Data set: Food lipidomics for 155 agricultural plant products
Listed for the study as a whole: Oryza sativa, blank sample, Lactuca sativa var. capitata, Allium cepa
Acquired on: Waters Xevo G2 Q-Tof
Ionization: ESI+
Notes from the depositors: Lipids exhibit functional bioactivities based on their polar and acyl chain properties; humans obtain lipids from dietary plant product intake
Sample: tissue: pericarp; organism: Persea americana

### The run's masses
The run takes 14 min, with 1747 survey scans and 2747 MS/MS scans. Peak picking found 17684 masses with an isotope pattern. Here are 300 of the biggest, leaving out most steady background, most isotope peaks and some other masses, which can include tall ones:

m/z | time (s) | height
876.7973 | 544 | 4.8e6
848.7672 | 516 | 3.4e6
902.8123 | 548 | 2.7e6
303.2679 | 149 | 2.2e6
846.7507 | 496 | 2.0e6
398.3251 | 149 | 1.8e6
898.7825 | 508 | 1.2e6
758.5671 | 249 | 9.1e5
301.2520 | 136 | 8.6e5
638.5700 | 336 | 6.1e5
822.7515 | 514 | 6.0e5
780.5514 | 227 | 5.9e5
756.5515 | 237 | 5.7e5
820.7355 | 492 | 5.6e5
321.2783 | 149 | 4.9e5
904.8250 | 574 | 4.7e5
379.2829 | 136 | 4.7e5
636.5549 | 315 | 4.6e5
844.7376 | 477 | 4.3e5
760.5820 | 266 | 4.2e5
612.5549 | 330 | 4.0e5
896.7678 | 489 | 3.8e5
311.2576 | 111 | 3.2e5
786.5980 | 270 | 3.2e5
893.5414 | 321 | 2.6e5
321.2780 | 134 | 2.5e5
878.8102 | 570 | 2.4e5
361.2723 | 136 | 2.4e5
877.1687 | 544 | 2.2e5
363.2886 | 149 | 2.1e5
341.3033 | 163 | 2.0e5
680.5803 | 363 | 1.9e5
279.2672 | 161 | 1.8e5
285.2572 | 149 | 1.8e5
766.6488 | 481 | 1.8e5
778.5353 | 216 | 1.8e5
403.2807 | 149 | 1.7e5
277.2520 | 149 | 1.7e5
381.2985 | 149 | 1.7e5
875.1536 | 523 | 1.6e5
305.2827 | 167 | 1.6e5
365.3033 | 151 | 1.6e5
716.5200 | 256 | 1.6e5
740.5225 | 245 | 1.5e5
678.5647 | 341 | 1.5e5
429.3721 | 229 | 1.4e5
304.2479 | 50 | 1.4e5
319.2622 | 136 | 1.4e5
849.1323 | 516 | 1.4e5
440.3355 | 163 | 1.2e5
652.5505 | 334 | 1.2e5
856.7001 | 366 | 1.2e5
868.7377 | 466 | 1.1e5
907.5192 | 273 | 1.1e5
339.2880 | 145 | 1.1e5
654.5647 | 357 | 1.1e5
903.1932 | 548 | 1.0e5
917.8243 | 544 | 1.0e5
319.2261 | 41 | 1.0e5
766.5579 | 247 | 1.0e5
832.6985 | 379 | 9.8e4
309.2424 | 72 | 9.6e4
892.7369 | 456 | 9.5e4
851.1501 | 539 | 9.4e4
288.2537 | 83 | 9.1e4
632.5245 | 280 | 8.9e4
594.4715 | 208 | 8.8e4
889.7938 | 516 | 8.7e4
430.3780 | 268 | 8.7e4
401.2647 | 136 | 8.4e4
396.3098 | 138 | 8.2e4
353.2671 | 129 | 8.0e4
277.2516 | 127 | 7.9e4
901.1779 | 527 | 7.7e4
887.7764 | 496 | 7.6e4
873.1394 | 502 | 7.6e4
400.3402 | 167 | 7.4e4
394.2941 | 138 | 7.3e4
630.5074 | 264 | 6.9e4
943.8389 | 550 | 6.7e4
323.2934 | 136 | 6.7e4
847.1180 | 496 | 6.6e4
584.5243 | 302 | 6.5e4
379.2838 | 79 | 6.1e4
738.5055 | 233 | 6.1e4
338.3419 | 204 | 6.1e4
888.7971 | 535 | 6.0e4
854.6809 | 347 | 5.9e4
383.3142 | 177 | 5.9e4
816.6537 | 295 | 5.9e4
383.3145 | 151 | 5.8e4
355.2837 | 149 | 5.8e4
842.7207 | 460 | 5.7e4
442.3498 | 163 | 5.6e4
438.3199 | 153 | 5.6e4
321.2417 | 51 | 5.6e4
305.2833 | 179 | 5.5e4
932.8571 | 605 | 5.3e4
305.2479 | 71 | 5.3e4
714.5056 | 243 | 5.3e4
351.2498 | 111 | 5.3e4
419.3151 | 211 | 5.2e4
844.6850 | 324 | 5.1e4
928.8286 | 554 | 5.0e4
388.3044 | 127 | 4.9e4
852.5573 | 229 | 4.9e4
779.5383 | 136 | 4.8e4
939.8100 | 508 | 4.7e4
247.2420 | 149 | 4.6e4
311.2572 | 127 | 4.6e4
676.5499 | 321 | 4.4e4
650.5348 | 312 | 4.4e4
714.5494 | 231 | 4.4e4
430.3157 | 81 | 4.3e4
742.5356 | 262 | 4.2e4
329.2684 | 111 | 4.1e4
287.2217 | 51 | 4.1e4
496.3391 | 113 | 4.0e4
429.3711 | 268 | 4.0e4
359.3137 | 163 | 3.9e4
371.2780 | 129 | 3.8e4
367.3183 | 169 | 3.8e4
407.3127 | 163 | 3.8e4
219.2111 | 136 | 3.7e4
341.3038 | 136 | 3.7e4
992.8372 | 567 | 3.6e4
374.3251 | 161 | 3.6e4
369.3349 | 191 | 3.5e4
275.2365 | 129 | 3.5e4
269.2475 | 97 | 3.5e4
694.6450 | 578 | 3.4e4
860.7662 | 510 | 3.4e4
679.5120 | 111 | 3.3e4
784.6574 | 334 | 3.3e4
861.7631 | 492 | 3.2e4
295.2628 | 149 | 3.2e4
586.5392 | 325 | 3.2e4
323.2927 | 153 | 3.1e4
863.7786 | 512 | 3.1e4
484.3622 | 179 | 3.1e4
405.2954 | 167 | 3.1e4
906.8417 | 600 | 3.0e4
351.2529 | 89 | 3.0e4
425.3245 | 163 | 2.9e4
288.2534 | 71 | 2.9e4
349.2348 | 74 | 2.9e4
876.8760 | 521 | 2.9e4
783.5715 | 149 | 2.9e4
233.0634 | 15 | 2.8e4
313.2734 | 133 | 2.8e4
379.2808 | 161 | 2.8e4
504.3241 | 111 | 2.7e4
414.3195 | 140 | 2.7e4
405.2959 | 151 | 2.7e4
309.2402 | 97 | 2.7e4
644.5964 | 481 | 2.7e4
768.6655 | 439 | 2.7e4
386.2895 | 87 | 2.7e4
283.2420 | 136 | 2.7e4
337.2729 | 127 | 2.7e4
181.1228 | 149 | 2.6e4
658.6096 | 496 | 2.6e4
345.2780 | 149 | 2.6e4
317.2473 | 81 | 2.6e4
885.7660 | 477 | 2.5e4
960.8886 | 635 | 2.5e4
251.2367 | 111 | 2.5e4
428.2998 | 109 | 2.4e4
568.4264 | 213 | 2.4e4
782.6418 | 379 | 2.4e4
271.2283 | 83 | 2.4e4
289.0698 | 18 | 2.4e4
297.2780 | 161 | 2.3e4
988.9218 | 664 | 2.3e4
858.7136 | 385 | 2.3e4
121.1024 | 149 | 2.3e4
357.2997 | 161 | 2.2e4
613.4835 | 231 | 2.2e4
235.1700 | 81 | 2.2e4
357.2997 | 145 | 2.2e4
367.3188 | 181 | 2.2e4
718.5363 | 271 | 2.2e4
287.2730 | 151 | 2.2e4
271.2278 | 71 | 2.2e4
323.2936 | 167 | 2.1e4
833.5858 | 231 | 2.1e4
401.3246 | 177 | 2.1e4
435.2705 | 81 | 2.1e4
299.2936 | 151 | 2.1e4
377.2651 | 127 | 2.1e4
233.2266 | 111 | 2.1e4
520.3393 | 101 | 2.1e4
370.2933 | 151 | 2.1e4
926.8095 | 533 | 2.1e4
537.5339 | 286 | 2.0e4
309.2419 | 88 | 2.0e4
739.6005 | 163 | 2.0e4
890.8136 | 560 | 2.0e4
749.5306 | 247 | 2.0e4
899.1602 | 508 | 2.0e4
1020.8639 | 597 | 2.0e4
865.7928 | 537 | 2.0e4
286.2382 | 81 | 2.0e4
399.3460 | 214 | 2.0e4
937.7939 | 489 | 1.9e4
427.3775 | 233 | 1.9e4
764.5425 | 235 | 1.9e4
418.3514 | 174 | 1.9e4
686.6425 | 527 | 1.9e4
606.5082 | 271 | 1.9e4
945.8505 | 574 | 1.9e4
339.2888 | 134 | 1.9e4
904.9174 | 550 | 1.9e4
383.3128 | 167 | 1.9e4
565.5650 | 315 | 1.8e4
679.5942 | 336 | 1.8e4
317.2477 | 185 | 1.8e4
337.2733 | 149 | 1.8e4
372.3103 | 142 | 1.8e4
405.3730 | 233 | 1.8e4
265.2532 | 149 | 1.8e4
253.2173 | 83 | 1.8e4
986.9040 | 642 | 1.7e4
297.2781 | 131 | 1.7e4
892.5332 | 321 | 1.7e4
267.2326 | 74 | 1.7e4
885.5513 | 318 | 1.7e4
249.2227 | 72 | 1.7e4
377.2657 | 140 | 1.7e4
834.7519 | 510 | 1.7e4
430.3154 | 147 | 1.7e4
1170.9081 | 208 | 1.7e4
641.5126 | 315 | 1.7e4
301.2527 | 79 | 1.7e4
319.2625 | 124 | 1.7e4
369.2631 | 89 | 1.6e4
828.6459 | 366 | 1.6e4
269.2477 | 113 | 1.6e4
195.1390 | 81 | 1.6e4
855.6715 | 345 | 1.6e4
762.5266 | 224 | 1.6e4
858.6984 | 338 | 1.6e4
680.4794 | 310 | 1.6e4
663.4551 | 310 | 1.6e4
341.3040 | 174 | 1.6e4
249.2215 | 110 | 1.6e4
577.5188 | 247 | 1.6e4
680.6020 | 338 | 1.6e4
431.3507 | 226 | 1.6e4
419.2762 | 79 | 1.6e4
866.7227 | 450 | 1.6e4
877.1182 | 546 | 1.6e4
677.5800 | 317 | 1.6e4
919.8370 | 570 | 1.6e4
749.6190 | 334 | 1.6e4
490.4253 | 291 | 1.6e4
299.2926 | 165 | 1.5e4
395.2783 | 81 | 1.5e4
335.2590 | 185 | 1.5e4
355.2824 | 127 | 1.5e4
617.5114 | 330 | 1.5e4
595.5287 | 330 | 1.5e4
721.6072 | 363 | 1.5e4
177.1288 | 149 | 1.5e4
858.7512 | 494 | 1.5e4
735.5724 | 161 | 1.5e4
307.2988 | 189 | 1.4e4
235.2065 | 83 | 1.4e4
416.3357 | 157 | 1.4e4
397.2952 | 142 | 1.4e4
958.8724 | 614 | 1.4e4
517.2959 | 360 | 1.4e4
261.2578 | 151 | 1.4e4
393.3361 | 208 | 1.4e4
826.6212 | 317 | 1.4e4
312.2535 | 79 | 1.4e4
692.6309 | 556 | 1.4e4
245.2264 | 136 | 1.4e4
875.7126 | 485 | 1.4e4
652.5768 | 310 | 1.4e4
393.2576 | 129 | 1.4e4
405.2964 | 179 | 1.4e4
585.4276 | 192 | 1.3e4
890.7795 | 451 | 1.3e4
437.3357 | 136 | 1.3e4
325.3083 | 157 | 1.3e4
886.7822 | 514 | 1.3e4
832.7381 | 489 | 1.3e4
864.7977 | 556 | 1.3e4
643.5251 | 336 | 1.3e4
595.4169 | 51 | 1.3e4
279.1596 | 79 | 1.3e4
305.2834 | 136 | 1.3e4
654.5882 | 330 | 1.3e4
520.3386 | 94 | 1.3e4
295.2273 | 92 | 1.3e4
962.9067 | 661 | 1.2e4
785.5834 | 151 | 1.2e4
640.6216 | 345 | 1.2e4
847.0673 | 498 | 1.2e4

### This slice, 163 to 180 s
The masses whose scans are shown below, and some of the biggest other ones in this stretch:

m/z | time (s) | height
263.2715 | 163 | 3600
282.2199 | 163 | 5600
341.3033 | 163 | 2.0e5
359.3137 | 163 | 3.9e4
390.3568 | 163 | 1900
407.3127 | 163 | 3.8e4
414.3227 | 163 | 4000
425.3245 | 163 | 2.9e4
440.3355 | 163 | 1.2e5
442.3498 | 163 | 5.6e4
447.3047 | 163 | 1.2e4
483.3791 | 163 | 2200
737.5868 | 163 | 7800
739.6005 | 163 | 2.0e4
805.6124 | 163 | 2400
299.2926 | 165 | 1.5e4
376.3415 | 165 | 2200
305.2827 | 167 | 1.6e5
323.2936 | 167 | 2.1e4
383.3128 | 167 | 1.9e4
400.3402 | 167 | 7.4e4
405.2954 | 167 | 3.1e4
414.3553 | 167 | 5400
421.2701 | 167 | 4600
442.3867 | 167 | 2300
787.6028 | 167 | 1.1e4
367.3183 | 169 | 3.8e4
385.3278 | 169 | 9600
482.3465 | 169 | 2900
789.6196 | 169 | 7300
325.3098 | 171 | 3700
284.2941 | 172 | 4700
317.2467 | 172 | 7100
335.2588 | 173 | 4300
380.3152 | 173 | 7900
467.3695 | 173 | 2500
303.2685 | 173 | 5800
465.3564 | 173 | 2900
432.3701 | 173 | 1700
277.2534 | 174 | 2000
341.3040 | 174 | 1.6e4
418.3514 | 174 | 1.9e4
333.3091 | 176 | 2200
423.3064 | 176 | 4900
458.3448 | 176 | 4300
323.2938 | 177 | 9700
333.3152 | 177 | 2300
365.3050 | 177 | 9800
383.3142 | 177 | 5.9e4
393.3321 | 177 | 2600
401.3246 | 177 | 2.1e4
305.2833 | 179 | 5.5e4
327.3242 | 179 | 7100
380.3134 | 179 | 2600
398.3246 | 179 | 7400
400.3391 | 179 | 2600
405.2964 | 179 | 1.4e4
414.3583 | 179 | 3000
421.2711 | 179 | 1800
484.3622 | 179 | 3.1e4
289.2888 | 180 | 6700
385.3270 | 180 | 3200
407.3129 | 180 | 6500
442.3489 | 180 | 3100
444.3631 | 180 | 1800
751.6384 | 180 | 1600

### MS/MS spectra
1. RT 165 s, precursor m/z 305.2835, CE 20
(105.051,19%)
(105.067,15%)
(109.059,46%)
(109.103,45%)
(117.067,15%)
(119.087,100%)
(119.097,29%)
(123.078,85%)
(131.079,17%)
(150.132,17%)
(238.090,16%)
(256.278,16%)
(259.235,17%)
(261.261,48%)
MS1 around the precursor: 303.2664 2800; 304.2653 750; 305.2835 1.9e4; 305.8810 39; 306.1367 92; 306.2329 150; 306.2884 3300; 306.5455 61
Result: Ion formula probably C21H37O+. A better scan would help confirm this. Some main peaks are unassigned, so the spectrum may be mixed.

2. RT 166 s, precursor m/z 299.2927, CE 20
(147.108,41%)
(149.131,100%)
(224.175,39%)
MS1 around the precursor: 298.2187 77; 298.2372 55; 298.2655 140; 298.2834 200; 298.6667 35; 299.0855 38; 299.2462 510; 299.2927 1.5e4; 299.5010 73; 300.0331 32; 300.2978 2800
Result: Ion formula probably C19H39O2+. Some main peaks are unassigned, so the spectrum may be mixed.

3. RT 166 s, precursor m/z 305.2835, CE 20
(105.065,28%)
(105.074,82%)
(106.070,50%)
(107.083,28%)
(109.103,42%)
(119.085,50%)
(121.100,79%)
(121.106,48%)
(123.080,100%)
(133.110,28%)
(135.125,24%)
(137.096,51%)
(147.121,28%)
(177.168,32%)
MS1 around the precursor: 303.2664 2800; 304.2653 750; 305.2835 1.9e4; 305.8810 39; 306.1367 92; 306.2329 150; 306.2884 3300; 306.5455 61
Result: Ion formula probably C21H37O+. Some main peaks are unassigned, so the spectrum may be mixed.

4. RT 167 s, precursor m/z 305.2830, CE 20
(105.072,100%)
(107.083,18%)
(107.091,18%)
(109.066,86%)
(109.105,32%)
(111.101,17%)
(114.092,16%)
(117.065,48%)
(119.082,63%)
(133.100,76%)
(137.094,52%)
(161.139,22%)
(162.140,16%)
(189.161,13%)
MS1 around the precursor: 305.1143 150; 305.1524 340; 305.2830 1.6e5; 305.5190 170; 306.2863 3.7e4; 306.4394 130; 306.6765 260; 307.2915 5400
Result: Ion formula probably C21H37O+. Some main peaks are unassigned, so the spectrum may be mixed.

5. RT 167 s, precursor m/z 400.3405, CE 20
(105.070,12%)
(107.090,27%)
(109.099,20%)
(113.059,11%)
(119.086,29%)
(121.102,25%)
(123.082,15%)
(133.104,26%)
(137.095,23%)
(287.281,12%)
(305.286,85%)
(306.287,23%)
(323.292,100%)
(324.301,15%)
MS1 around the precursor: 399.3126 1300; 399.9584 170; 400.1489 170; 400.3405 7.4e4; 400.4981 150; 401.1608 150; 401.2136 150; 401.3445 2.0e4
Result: C23H46NO4+; most likely C23H42O4 as [M+NH4]+. No structure assigned. Another ion of the same compound would help confirm this.
Fragment ions: 105.070 C8H9+ | 113.059 C6H9O2+ | 119.086 C9H11+ | 121.102 C9H13+ | 137.095 C9H13O+ | 305.286 C21H37O+

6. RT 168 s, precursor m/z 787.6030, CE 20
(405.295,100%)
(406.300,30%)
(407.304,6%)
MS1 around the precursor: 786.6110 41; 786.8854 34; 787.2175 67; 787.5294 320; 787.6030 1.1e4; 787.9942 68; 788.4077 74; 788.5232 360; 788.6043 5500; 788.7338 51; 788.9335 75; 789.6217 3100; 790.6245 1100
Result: Comes out with scan 5, and together they fit one molecule, C23H42O4, as [M+NH4]+ there and [2M+Na]+ here. That would make the ion C46H84NaO8+.
Fragment ions: 405.295 C23H42NaO4+

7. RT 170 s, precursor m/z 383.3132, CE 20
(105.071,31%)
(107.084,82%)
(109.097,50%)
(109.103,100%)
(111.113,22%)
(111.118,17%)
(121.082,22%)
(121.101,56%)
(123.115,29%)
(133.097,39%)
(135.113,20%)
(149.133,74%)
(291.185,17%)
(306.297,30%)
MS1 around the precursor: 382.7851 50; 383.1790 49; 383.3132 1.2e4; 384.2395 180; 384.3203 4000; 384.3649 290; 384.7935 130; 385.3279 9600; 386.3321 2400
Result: Comes out with scan 5, and together they fit one molecule, C23H42O4, as [M+NH4]+ there and [M+H]+ here. The ion is then C23H43O4+.

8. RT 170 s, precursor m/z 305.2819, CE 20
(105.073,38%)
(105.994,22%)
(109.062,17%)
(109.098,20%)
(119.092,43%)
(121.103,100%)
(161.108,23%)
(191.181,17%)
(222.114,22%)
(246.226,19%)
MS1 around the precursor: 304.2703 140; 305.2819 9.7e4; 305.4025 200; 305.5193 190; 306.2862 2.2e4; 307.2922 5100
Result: Ion formula probably C21H37O+. A better scan would help confirm this. Some main peaks are unassigned, so the spectrum may be mixed.

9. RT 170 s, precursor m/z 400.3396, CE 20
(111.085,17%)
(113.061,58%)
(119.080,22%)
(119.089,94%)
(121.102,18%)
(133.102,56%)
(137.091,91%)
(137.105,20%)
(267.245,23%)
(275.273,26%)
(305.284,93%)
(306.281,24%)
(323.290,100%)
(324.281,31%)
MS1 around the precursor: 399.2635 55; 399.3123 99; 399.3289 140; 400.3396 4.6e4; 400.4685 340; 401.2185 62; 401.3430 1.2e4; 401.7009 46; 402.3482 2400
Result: Ion formula probably C23H46NO4+. Some main peaks are unassigned, so the spectrum may be mixed.

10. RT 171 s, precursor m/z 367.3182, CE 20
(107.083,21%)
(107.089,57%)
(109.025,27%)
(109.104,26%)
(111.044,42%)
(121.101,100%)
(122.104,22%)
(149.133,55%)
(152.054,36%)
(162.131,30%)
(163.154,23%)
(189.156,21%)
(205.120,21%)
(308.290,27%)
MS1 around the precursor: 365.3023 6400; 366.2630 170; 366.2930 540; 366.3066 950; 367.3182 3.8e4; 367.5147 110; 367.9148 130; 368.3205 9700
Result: Ion formula probably C23H43O3+. Another ion of the same compound would help confirm this. Some main peaks are unassigned, so the spectrum may be mixed.

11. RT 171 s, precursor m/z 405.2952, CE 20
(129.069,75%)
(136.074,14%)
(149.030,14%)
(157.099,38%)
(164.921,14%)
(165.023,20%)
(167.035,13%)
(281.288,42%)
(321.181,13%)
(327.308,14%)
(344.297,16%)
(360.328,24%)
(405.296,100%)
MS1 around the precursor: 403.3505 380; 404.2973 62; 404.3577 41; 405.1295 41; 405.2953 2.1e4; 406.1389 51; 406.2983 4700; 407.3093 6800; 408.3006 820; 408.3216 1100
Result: Elutes with scan 5, and together they fit one molecule, C23H42O4, as [M+NH4]+ there and [M+Na]+ here. The ion is then C23H42NaO4+.

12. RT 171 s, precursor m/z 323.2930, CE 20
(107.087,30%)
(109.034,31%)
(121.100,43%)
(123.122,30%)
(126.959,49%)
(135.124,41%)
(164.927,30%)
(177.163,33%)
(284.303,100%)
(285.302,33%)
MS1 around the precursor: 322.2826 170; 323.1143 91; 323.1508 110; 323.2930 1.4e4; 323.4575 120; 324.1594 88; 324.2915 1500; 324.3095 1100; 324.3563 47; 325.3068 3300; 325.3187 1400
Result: Ion formula C21H39O2+; adduct and structure open. Another ion of the same compound would help confirm this. Some main peaks are unassigned, so the spectrum may be mixed.

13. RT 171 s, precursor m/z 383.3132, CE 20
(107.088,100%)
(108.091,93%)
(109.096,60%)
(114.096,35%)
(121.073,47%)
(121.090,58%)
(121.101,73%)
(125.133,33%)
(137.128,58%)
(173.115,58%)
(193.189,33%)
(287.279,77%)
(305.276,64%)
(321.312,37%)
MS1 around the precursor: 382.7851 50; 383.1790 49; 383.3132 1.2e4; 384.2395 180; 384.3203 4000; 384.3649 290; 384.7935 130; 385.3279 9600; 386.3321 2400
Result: Ion formula probably C23H43O4+. Another ion of the same compound would help confirm this. Some main peaks are unassigned, so the spectrum may be mixed.

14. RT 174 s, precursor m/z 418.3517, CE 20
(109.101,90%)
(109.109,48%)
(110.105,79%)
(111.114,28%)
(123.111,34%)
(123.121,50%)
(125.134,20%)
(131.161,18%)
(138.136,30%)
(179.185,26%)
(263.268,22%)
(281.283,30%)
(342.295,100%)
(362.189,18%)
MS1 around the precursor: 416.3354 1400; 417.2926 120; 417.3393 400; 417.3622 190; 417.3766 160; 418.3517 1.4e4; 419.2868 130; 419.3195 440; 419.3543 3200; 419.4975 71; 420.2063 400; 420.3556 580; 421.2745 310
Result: Ion formula probably C23H48NO5+. Another ion of the same compound would help confirm this. Some main peaks are unassigned, so the spectrum may be mixed.

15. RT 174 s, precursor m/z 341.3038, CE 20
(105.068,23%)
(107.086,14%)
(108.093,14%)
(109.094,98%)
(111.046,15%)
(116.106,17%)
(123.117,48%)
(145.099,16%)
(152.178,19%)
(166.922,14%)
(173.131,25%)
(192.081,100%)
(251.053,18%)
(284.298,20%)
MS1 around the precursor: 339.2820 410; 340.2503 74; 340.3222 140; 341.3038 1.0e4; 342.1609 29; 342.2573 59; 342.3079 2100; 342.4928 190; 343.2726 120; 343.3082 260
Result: Ion formula probably C21H41O3+. A better scan would help confirm this. Some main peaks are unassigned, so the spectrum may be mixed.

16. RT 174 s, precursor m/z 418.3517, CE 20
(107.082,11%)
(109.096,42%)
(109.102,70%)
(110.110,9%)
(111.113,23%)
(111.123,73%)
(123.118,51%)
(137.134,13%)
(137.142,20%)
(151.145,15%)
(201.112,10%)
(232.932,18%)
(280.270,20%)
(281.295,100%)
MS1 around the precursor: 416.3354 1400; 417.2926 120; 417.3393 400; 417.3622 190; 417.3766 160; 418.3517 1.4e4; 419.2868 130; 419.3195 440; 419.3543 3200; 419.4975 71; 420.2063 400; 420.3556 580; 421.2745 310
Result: Ion formula probably C23H48NO5+. Another ion of the same compound would help confirm this. Some main peaks are unassigned, so the spectrum may be mixed.

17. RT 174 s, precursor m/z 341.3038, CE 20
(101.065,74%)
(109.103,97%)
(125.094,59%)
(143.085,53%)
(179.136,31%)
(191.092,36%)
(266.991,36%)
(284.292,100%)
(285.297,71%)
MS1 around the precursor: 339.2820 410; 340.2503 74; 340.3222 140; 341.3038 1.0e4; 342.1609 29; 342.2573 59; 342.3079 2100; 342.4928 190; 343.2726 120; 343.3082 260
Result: Ion formula probably C21H41O3+. A better scan would help confirm this. Some main peaks are unassigned, so the spectrum may be mixed.

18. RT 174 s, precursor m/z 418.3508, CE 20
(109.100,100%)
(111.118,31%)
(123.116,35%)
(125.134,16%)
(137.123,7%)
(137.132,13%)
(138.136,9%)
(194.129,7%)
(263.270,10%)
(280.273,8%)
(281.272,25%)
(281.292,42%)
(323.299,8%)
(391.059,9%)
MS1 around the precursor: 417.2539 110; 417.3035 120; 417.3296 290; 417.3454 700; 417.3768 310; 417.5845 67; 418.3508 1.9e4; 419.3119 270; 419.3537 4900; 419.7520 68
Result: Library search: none. Formula: undetermined. Small ions: 137.132 C10H17+, 123.116 C9H15+, 109.100 C8H13+.

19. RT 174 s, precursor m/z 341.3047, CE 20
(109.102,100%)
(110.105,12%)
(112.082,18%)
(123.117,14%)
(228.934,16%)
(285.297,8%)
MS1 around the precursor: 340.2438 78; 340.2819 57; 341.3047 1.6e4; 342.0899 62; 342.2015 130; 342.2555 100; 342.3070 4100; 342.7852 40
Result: Ion formula C21H41O3+; adduct and structure open. A better scan would help confirm this.

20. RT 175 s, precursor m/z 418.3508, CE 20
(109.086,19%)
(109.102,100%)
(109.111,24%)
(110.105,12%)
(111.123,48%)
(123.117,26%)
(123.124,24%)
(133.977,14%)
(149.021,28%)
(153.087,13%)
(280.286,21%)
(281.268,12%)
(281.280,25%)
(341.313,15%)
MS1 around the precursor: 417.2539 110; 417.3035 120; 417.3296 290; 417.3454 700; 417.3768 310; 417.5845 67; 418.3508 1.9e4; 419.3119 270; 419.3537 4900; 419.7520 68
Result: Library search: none. Formula: undetermined. Small ions: 123.117 C9H15+, 109.102 C8H13+.

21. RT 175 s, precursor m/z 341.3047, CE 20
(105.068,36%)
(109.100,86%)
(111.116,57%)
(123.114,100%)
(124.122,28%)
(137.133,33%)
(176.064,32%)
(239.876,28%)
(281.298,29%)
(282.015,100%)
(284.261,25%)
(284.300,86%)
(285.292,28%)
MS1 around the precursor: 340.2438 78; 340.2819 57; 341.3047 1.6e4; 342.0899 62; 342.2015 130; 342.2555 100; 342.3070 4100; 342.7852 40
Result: Ion formula probably C21H41O3+. Some main peaks are unassigned, so the spectrum may be mixed.

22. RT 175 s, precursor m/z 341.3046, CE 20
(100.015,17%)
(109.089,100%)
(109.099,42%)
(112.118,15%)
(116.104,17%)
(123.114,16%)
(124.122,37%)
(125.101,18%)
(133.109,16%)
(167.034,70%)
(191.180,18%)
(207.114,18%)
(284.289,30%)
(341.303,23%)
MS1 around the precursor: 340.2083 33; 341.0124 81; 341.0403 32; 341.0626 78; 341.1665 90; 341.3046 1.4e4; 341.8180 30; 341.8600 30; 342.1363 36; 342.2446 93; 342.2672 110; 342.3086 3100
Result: Ion formula probably C21H41O3+. A better scan would help confirm this. Some main peaks are unassigned, so the spectrum may be mixed.

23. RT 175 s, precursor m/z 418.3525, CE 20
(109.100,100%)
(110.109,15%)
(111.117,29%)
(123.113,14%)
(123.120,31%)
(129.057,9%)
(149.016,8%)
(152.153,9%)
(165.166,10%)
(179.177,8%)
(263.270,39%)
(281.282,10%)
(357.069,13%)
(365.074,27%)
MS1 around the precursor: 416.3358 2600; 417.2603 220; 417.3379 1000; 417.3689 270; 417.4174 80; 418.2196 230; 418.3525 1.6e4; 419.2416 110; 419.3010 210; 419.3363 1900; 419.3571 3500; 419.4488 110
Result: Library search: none. Formula: undetermined. Small ions: 111.117 C8H15+.

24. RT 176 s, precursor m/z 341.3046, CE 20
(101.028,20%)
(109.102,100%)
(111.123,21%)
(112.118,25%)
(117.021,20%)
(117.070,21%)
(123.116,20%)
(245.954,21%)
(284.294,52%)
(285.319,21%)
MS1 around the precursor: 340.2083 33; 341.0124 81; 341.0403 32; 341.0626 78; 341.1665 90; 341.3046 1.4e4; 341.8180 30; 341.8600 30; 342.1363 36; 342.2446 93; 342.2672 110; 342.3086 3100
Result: Ion formula probably C21H41O3+. Some main peaks are unassigned, so the spectrum may be mixed.

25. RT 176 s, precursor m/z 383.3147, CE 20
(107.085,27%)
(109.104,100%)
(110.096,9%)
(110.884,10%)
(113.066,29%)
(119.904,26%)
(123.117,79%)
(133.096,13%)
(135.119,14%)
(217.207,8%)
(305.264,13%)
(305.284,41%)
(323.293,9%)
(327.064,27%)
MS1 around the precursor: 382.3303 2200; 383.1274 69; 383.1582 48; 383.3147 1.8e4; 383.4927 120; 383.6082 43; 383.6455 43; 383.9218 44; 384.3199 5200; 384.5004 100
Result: Ion formula probably C23H43O4+. Some main peaks are unassigned, so the spectrum may be mixed.

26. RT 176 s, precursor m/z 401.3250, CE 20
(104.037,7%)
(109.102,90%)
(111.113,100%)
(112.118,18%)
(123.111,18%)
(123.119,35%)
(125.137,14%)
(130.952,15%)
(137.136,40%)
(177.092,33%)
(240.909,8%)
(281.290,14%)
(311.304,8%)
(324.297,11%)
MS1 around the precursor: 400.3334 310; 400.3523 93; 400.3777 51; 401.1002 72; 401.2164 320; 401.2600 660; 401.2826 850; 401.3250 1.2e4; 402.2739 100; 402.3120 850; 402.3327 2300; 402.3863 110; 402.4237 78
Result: Ion formula probably C23H45O5+. Some main peaks are unassigned, so the spectrum may be mixed.

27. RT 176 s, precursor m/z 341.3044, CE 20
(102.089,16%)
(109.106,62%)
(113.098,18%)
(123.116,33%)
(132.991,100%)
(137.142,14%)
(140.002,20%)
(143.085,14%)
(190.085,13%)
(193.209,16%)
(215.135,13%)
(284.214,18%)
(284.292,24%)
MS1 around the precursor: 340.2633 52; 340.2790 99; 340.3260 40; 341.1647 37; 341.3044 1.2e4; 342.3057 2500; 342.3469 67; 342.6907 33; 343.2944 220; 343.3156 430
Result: Ion formula probably C21H41O3+. A better scan would help confirm this. Some main peaks are unassigned, so the spectrum may be mixed.

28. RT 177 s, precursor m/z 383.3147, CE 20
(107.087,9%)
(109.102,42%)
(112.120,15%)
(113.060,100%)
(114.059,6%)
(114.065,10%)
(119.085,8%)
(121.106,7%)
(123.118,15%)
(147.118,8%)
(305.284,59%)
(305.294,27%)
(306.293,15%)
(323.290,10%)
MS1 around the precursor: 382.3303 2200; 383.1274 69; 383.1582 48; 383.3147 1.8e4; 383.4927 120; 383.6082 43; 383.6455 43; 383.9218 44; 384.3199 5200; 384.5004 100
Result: C23H43O4+; most likely C23H42O4 as [M+H]+. No structure assigned. A better scan would help confirm this.
Candidates for C23H42O4 [M+H]+, with the chance of each: [(E,2S)-2-hydroxy-4-oxohenicos-12-enyl] acetate, CCCCCCCCC=CCCCCCCCC(=O)CC(O)COC(C)=O: 0.14 | none of these: 0.86
Fragment ions: 109.102 C8H13+ | 113.060 C6H9O2+ | 119.085 C9H11+ | 305.284 C21H37O+

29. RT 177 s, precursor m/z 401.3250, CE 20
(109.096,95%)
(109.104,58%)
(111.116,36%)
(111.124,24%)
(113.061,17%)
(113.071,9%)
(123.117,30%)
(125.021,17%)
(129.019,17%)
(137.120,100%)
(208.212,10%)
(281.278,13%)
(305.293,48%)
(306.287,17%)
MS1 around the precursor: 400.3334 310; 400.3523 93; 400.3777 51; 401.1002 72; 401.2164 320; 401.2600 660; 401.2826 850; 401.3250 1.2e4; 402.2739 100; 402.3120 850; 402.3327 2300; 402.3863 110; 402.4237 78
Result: Ion formula probably C23H45O5+. Another ion of the same compound would help confirm this. Some main peaks are unassigned, so the spectrum may be mixed.

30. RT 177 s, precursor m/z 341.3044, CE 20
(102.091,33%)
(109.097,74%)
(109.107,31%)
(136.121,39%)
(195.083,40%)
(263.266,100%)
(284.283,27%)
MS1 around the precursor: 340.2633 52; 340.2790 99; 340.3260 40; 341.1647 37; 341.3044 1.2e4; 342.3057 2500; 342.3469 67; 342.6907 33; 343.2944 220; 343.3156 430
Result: Ion formula probably C21H41O3+. A better scan would help confirm this. Some main peaks are unassigned, so the spectrum may be mixed.

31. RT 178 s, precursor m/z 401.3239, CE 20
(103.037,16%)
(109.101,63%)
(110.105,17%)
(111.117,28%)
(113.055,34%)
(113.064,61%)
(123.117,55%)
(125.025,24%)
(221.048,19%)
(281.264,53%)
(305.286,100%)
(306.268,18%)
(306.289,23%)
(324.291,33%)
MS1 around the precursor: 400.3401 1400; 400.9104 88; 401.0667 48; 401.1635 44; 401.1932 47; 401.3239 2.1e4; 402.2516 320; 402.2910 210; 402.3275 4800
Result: Ion formula probably C23H45O5+. Some main peaks are unassigned, so the spectrum may be mixed.

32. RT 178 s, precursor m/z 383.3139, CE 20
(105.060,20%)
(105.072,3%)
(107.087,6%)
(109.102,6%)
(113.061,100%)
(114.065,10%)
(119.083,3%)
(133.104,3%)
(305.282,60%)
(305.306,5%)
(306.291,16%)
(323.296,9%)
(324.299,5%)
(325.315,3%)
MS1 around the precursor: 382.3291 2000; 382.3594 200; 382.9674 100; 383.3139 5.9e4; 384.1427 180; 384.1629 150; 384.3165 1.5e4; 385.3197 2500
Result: Ion formula probably C23H43O4+. A better scan would help confirm this.

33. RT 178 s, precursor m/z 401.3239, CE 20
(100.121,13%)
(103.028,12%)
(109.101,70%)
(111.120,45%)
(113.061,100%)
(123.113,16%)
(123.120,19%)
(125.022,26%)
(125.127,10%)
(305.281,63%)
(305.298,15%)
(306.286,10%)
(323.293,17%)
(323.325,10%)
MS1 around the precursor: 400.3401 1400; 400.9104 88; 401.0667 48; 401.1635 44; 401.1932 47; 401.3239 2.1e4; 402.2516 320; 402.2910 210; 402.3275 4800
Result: Ion formula probably C23H45O5+. Another ion of the same compound would help confirm this. Some main peaks are unassigned, so the spectrum may be mixed.

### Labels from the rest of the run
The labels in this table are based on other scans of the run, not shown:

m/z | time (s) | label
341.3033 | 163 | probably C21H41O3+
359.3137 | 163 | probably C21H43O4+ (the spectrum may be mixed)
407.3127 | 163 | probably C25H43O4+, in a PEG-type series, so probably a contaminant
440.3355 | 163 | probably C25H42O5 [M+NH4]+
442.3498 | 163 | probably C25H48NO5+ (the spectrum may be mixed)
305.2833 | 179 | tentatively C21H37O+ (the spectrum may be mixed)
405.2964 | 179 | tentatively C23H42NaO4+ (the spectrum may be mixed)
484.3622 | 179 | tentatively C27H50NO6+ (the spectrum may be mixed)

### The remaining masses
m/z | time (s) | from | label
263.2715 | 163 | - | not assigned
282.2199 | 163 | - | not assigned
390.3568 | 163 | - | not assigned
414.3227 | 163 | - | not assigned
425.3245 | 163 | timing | probably [M+H]+ of the molecule that gives 442.3498 (C25H44O5)
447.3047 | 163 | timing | probably [M+Na]+ of the molecule that gives 442.3498 (C25H44O5)
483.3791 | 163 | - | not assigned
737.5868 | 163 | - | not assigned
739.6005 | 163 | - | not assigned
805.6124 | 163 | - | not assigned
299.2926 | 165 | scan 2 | tentatively C19H39O2+ (the spectrum may be mixed)
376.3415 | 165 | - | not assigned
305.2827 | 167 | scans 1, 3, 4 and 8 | tentatively C21H37O+ (the spectrum may be mixed)
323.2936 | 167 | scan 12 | probably C21H39O2+ (the spectrum may be mixed)
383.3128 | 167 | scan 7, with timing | probably [M+H]+ of the molecule that gives 400.3402 (C23H42O4)
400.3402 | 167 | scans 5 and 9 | probably C23H42O4 [M+NH4]+
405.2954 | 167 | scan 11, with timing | probably [M+Na]+ of the molecule that gives 400.3402 (C23H42O4)
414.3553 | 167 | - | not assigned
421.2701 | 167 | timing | probably [M+K]+ of the molecule that gives 400.3402 (C23H42O4)
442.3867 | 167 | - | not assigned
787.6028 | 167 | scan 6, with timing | probably [2M+Na]+ of the molecule that gives 400.3402 (C23H42O4)
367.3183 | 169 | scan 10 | tentatively C23H43O3+ (the spectrum may be mixed)
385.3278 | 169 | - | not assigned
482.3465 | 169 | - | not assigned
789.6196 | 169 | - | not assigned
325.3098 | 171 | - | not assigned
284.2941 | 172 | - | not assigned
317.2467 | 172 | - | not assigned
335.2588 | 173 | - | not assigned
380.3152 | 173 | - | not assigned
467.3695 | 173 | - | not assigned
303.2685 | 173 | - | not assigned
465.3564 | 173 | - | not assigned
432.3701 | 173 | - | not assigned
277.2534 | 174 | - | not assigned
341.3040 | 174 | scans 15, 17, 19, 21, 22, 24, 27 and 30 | tentatively C21H41O3+ (the spectrum may be mixed)
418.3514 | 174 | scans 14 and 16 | tentatively C23H48NO5+ (the spectrum may be mixed)
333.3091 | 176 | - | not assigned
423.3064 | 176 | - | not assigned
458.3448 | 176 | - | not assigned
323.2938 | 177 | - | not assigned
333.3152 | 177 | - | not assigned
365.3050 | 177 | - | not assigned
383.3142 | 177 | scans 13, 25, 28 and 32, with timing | probably [M+H]+ of the molecule that gives 405.2964 (tentatively C23H42O4)
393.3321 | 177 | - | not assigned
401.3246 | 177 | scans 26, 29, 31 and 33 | tentatively C23H45O5+ (the spectrum may be mixed)
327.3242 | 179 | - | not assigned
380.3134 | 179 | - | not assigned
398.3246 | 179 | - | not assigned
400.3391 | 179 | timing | probably [M+NH4]+ of the molecule that gives 405.2964 (tentatively C23H42O4)
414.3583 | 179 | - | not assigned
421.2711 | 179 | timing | probably [M+K]+ of the molecule that gives 405.2964 (tentatively C23H42O4)
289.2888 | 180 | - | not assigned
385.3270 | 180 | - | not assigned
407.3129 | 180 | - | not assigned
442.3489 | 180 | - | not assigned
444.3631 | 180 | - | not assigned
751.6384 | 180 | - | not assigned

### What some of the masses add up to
- At 163 s, 3 masses probably come from one molecule, C25H44O5: 442.3498 [M+NH4]+, 425.3245 [M+H]+ and 447.3047 [M+Na]+.
- At 167 s, 5 masses probably come from one molecule, C23H42O4: 400.3402 [M+NH4]+, 383.3128 [M+H]+, 405.2954 [M+Na]+, 421.2701 [M+K]+ and 787.6028 [2M+Na]+.
- At 179 s, 4 masses probably come from one molecule, C23H42O4: 405.2964 [M+Na]+, 383.3142 [M+H]+, 400.3391 [M+NH4]+ and 421.2711 [M+K]+.